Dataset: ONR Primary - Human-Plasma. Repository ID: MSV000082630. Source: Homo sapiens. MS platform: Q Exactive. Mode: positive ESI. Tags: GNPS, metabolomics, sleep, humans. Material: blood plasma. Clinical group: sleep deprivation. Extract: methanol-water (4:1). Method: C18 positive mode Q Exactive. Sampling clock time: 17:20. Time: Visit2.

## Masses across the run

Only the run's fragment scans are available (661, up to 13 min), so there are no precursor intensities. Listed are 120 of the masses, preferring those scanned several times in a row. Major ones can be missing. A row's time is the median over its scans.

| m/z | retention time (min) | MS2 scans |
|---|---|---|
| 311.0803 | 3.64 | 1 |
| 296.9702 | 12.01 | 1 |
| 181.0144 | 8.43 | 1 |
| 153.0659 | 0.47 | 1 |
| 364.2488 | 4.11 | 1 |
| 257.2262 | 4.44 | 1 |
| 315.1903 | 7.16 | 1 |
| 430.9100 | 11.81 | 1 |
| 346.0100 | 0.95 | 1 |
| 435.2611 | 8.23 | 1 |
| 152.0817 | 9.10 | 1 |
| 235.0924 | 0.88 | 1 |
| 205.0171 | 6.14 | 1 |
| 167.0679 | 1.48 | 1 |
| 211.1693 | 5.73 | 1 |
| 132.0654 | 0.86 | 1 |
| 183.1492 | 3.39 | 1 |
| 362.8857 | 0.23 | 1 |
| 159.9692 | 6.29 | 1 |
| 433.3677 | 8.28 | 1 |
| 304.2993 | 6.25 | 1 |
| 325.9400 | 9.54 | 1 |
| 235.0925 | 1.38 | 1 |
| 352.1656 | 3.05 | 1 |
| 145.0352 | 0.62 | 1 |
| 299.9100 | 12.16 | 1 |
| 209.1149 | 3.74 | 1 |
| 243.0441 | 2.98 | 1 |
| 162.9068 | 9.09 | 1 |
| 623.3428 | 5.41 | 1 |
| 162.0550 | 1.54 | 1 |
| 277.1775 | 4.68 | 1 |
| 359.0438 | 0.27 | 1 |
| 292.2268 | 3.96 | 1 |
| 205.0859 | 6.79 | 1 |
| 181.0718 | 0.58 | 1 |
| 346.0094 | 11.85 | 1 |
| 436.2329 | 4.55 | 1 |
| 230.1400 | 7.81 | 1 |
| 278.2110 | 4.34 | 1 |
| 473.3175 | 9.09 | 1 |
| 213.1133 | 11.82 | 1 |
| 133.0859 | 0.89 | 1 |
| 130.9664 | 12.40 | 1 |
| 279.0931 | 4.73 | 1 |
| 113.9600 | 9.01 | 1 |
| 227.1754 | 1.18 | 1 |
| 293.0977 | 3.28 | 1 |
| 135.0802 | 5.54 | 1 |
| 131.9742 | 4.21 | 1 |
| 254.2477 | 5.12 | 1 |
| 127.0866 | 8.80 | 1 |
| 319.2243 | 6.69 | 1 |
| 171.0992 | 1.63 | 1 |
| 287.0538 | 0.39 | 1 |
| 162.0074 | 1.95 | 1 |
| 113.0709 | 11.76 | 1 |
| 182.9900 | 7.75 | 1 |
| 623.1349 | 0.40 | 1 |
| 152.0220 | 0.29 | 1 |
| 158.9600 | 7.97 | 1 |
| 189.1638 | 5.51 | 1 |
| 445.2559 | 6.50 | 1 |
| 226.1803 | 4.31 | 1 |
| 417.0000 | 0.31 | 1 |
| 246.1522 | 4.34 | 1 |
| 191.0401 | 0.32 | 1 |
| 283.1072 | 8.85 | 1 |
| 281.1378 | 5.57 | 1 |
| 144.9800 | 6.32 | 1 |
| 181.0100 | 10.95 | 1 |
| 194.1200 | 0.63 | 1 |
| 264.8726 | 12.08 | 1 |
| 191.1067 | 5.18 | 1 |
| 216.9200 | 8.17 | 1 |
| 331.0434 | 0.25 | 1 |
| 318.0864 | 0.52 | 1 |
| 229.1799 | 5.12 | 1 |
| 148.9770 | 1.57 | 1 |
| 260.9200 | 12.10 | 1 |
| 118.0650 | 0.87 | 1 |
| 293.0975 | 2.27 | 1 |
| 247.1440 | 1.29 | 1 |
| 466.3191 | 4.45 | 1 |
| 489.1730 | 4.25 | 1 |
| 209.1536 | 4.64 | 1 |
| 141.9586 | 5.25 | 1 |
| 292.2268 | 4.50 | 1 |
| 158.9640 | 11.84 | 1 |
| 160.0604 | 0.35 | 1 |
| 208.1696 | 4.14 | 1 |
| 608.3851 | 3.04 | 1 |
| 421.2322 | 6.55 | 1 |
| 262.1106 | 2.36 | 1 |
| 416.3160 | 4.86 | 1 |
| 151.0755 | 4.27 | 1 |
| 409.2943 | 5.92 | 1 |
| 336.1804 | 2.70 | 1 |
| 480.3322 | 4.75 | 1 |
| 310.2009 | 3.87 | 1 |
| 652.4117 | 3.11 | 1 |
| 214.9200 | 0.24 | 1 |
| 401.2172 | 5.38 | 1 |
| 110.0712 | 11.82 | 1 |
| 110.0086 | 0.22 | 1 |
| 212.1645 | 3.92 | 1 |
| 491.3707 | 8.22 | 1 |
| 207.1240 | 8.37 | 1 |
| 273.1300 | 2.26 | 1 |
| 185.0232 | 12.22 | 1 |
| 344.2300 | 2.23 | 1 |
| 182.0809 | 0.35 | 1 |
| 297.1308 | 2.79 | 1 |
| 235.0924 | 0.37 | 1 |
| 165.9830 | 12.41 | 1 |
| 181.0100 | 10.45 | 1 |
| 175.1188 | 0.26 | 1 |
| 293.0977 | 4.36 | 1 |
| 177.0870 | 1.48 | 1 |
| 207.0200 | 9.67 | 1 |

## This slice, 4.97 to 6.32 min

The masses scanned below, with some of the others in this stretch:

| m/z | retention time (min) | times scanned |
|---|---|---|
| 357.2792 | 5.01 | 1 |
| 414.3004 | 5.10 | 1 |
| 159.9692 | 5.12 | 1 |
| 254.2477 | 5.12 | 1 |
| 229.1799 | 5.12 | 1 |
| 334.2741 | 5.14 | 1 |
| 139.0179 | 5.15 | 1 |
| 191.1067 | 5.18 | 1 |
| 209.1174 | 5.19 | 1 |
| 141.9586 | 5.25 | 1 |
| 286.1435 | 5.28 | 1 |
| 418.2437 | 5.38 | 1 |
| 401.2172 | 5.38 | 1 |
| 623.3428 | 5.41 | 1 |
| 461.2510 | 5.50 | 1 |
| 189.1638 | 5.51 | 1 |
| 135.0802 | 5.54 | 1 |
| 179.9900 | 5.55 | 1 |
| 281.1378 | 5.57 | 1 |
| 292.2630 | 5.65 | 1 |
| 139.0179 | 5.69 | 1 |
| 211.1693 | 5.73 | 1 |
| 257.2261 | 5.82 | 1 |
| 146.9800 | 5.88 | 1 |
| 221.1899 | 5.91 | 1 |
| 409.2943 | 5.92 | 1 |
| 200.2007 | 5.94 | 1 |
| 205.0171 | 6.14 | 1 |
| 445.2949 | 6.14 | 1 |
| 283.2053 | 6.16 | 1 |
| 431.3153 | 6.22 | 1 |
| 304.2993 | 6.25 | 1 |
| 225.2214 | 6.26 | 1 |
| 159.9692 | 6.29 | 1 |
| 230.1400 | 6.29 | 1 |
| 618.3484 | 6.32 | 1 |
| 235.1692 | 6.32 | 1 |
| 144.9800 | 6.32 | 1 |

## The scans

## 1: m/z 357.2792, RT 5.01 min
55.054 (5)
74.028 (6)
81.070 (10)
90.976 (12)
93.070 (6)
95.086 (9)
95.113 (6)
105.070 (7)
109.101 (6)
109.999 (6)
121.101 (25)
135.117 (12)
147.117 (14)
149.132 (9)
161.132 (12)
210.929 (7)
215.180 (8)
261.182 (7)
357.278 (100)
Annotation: The ion is C24H37O2+. Estimated probability 0.99. Likely class: Steroids and steroid derivatives.
Assigned peaks: 357.278 C24H37O2+ precursor; 215.180 C16H23+; 161.132 C12H17+; 149.132 C11H17+; 147.117 C11H15+; 135.117 C10H15+; 121.101 C9H13+; 109.101 C8H13+; 105.070 C8H9+; 95.086 C7H11+; 93.070 C7H9+; 81.070 C6H9+; 55.054 C4H7+

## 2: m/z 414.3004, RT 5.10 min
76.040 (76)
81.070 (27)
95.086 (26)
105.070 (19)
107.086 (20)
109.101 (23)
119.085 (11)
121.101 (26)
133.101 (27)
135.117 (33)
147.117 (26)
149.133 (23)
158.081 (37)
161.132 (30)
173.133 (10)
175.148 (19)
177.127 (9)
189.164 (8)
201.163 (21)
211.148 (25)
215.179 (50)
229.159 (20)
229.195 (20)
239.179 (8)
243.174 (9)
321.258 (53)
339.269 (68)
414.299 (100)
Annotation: [M+H-2H2O]+, C26H43NO5, CC(CCC(=O)NCC(=O)O)C1CCC2C3C(O)CC4CC(O)CCC4(C)C3CCC12C, Glycoursodeoxycholic acid [level 2] Ambiguous: glycodeoxycholic acid (CC(CCC(=O)NCC(=O)O)C1CCC2C3CCC4CC(O)CCC4(C)C3CC(O)C12C) fits too. Belongs to Steroids and steroid derivatives.
Assigned peaks: 414.299 C26H40NO3+ precursor; 339.269 C24H35O+; 321.258 C24H33+; 239.179 C18H23+; 229.195 C17H25+; 229.159 C16H21O+; 215.179 C16H23+; 211.148 C16H19+; 201.163 C15H21+; 189.164 C14H21+; 177.127 C12H17O+; 175.148 C13H19+; 173.133 C13H17+; 161.132 C12H17+; 158.081 C7H12NO3+; 149.133 C11H17+; 147.117 C11H15+; 135.117 C10H15+; 133.101 C10H13+; 121.101 C9H13+; 119.085 C9H11+; 109.101 C8H13+; 107.086 C8H11+; 105.070 C8H9+; 95.086 C7H11+; 81.070 C6H9+; 76.040 C2H6NO2+

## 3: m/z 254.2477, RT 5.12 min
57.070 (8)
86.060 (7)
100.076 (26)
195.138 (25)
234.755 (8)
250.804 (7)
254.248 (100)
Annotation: The ion is C16H32NO+. Estimated probability 1.00.
Assigned peaks: 254.248 C16H32NO+ precursor; 100.076 C5H10NO+; 86.060 C4H8NO+; 57.070 C4H9+

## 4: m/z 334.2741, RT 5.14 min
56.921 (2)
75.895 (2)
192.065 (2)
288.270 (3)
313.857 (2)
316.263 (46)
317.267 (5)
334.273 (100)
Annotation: The ion is C21H36NO2+. Estimated probability 1.00.
Assigned peaks: 334.273 C21H36NO2+ precursor; 316.263 C21H34NO+

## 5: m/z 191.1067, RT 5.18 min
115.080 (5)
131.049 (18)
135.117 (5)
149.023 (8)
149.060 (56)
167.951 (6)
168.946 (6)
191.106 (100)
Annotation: The ion is C12H15O2+. Estimated probability 1.00.
Assigned peaks: 191.106 C12H15O2+ precursor; 149.060 C9H9O2+; 135.117 C10H15+; 131.049 C9H7O+
Candidates for C12H14O2 [M+H]+, with the chance of each: Propyl cinnamate, CCCOC(=O)C=Cc1ccccc1 (45%); Isopropyl cinnamate, CC(C)OC(=O)C=Cc1ccccc1 (20%); something else (35%)

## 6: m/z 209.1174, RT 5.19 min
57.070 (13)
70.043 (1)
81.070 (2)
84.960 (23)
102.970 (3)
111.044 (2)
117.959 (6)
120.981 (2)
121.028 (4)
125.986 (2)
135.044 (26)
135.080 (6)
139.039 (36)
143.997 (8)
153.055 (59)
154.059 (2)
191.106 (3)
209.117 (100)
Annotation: The ion is C12H17O3+. Estimated probability 1.00.
Assigned peaks: 209.117 C12H17O3+ precursor; 191.106 C12H15O2+; 153.055 C8H9O3+; 139.039 C7H7O3+; 135.080 C9H11O+; 135.044 C8H7O2+; 121.028 C7H5O2+; 57.070 C4H9+

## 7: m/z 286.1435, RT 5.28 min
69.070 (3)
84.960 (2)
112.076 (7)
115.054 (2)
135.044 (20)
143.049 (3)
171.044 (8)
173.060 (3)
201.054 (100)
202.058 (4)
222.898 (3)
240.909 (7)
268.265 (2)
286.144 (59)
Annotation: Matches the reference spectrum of Piperine. Formula C17H19NO3, ion [M+H]+, structure O=C(C=CC=Cc1ccc2c(c1)OCO2)N1CCCCC1. (Alkaloids and derivatives).
Assigned peaks: 286.144 C17H20NO3+ precursor; 201.054 C12H9O3+ (*C(=O)C=CC=Cc1ccc2c(c1)OCO2); 173.060 C11H9O2+ (*C=CC=Cc1ccc2c(c1)OCO2); 171.044 C11H7O2+; 143.049 C10H7O+; 135.044 C8H7O2+; 115.054 C9H7+; 112.076 C6H10NO+ (*C(=O)N1CCCCC1)

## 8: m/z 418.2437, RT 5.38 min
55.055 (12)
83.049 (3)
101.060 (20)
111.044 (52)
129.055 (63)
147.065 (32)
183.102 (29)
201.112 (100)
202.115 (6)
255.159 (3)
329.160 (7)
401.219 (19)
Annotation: The ion is C20H36NO8+. Estimated probability 1.00.
Assigned peaks: 329.160 C16H25O7+; 201.112 C10H17O4+; 183.102 C10H15O3+; 147.065 C6H11O4+; 129.055 C6H9O3+; 111.044 C6H7O2+; 101.060 C5H9O2+; 55.055 C4H7+

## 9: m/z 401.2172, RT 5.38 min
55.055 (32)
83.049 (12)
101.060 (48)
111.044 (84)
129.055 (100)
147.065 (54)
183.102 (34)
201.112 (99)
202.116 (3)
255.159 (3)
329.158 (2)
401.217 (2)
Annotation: The ion is C20H33O8+. Estimated probability 1.00. Likely class: Carboxylic acids and derivatives.
Assigned peaks: 401.217 C20H33O8+ precursor; 201.112 C10H17O4+; 183.102 C10H15O3+; 147.065 C6H11O4+; 129.055 C6H9O3+; 111.044 C6H7O2+; 101.060 C5H9O2+; 83.049 C5H7O+; 55.055 C4H7+

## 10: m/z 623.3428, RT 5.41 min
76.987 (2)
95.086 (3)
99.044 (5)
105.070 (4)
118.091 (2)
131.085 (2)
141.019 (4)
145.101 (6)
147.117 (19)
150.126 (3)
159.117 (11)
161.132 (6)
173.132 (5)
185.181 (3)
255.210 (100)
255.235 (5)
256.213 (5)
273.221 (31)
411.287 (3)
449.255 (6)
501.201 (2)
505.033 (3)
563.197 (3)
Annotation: Ion C33H51O11+, likely [M+H]+ of C33H50O11; structure open. Estimated probability 0.93. Likely class: Steroids and steroid derivatives.
Assigned peaks: 273.221 C19H29O+; 255.210 C19H27+; 173.132 C13H17+; 161.132 C12H17+; 159.117 C12H15+; 147.117 C11H15+; 145.101 C11H13+; 141.019 C6H5O4+; 99.044 C5H7O2+
Candidates for C33H50O11 [M+H]+, with the chance of each: CC1C2C(CC3C4CCC5CC(OC6OC(C(=O)O)C(O)C(O)C6O)CCC5(C)C4CCC32C)OC12CCC(C(=O)O)CO2 (in silico) (14%); something else (86%)

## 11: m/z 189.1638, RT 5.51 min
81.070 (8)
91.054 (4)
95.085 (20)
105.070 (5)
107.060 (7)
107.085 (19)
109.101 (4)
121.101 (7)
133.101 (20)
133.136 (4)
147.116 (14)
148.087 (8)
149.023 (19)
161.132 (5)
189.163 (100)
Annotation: The ion is C14H21+. Estimated probability 1.00.
Assigned peaks: 189.163 C14H21+ precursor; 161.132 C12H17+; 147.116 C11H15+; 133.101 C10H13+; 121.101 C9H13+; 109.101 C8H13+; 107.085 C8H11+; 105.070 C8H9+; 95.085 C7H11+; 91.054 C7H7+; 81.070 C6H9+

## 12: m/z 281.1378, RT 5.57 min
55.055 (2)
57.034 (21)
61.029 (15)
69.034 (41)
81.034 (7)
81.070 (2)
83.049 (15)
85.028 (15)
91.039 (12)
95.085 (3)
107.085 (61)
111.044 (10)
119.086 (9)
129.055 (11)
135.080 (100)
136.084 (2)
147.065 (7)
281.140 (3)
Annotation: The ion is C15H21O5+. Estimated probability 1.00.
Assigned peaks: 281.140 C15H21O5+ precursor; 147.065 C6H11O4+; 135.080 C9H11O+; 129.055 C6H9O3+; 119.086 C9H11+; 111.044 C6H7O2+; 107.085 C8H11+; 91.039 C3H7O3+; 85.028 C4H5O2+; 83.049 C5H7O+; 81.034 C5H5O+; 69.034 C4H5O+; 61.029 C2H5O2+; 57.034 C3H5O+
Candidates for C15H22O6 [M+H-H2O]+, with the chance of each: Cc1ccc(C2OC(CO)C(O)C(C(O)CO)O2)cc1C (27%); Cc1ccc(C2OCC(O)C(C(O)C(O)CO)O2)cc1C (9%); Cc1ccc(C2OCC(O)C(C(O)C(O)CO)O2)c(C)c1 (7%); something else (57%)

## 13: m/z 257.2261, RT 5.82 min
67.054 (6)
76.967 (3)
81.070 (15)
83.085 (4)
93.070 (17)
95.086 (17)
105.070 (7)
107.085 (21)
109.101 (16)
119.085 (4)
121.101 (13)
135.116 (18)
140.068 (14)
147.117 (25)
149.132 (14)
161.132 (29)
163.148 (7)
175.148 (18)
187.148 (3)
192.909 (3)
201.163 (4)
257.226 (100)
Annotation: The ion is C19H29+. Estimated probability 1.00.
Assigned peaks: 257.226 C19H29+ precursor; 187.148 C14H19+; 175.148 C13H19+; 163.148 C12H19+; 161.132 C12H17+; 149.132 C11H17+; 147.117 C11H15+; 135.116 C10H15+; 121.101 C9H13+; 119.085 C9H11+; 109.101 C8H13+; 107.085 C8H11+; 105.070 C8H9+; 95.086 C7H11+; 93.070 C7H9+; 83.085 C6H11+; 81.070 C6H9+; 67.054 C5H7+

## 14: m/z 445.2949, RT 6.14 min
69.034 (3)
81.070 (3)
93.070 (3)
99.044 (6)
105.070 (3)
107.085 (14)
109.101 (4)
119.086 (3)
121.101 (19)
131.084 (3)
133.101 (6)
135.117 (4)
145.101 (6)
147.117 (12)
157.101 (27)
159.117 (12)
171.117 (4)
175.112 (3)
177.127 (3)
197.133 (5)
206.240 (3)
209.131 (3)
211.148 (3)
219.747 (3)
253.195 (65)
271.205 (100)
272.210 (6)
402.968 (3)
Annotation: The ion is C27H41O5+. Estimated probability 1.00. Likely class: Steroids and steroid derivatives.
Assigned peaks: 271.205 C19H27O+; 253.195 C19H25+; 197.133 C15H17+; 159.117 C12H15+; 157.101 C12H13+; 147.117 C11H15+; 145.101 C11H13+; 133.101 C10H13+; 121.101 C9H13+; 107.085 C8H11+; 99.044 C5H7O2+

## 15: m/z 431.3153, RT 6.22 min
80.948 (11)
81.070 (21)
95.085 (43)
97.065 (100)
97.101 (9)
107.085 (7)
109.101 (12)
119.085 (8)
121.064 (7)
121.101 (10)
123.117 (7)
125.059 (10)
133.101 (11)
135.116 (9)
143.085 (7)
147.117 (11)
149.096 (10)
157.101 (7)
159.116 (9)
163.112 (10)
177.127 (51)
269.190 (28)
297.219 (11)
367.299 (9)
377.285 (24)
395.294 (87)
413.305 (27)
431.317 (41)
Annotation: Level 3: C27H42O4 | [M+H]+ | CC(CCCC(C)C1CCC2C3C(O)CC4=CC(=O)CCC4(C)C3CCC12C)C(=O)O or isomer The spectrum does not separate it from CC(CCCC(C)C1CCC2C3C(O)C=C4CC(=O)CCC4(C)C3CCC12C)C(=O)O. Class: Lipids and lipid-like molecules / Steroids and steroid derivatives.
Assigned peaks: 431.317 C27H43O4+ precursor; 413.305 C27H41O3+; 395.294 C27H39O2+; 377.285 C27H37O+; 367.299 C26H39O+; 269.190 C19H25O+; 177.127 C12H17O+; 163.112 C11H15O+; 159.116 C12H15+; 157.101 C12H13+; 149.096 C10H13O+; 147.117 C11H15+; 135.116 C10H15+; 133.101 C10H13+; 125.059 C7H9O2+; 123.117 C9H15+; 121.101 C9H13+; 119.085 C9H11+; 109.101 C8H13+; 107.085 C8H11+; 97.065 C6H9O+; 95.085 C7H11+; 81.070 C6H9+

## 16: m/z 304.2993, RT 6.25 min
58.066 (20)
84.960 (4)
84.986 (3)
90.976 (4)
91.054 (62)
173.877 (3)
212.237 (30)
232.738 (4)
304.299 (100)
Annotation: [M]+ of C21H38N: Benzododecinium, CCCCCCCCCCCC[N+](C)(C)Cc1ccccc1, or an isomer much like it. Estimated probability 0.96. Likely class: Benzene and substituted derivatives.
Assigned peaks: 304.299 C21H38N+ precursor; 212.237 C14H30N+; 91.054 C7H7+; 58.066 C3H8N+

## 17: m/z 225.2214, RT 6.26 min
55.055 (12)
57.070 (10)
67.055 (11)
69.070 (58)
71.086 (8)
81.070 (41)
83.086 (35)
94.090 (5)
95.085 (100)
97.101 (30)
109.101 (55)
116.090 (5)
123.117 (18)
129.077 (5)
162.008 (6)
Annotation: The ion is C15H29O+. Estimated probability 1.00.
Assigned peaks: 123.117 C9H15+; 109.101 C8H13+; 97.101 C7H13+; 95.085 C7H11+; 83.086 C6H11+; 81.070 C6H9+; 71.086 C5H11+; 69.070 C5H9+; 67.055 C5H7+; 57.070 C4H9+; 55.055 C4H7+

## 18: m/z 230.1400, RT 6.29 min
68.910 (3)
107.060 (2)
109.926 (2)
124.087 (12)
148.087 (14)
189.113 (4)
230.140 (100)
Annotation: The ion is C12H16N5+. Estimated probability 1.00. Likely class: Diazines.
Assigned peaks: 230.140 C12H16N5+ precursor; 189.113 C10H13N4+; 148.087 C8H10N3+; 124.087 C6H10N3+; 107.060 C6H7N2+

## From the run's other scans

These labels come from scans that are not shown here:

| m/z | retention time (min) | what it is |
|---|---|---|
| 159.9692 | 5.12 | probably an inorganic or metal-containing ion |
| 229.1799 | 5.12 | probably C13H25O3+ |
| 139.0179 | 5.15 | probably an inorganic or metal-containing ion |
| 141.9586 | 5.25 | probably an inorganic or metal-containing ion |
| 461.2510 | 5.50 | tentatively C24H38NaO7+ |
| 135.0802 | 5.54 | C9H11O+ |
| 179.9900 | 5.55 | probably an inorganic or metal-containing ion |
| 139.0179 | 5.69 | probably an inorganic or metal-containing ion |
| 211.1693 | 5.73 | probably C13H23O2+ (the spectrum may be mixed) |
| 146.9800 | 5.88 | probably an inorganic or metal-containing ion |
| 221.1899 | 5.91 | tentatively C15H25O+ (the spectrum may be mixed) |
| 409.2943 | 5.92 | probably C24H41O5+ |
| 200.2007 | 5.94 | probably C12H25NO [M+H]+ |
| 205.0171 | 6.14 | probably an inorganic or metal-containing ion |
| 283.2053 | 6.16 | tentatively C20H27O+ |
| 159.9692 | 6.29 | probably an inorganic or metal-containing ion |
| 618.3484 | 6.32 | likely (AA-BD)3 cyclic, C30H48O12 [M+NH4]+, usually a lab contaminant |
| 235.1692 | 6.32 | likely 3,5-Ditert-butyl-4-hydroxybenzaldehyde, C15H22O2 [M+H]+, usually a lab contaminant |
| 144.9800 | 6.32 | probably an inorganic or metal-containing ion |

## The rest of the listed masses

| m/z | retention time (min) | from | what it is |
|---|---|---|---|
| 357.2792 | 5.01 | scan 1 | C24H37O2+ |
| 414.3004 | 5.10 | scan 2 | putatively Glycoursodeoxycholic acid or an isomer, C26H43NO5 [M+H-2H2O]+ |
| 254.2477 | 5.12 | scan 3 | C16H32NO+ |
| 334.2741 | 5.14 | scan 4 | C21H36NO2+ |
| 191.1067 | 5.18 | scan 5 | C12H15O2+ |
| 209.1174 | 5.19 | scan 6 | C12H17O3+ |
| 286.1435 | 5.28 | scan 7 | putatively Piperine, C17H19NO3 [M+H]+ |
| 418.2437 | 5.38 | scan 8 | C20H36NO8+ |
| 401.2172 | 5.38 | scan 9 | C20H33O8+ |
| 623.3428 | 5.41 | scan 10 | probably C33H50O11 [M+H]+ |
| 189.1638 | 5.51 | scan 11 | C14H21+ |
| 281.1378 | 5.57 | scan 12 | C15H21O5+ |
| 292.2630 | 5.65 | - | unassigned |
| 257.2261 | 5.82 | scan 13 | C19H29+ |
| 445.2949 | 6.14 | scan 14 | C27H41O5+ |
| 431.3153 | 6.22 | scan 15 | tentatively CC(CCCC(C)C1CCC2C3C(O)CC4=CC(=O)CCC4(C)C3CCC12C)C(=O)O or an isomer, C27H42O4 [M+H]+ |
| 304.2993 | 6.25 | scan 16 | Benzododecinium or an isomer, C21H38N [M]+, usually a lab contaminant |
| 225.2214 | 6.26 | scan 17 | C15H29O+ |
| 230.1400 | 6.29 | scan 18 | C12H16N5+ |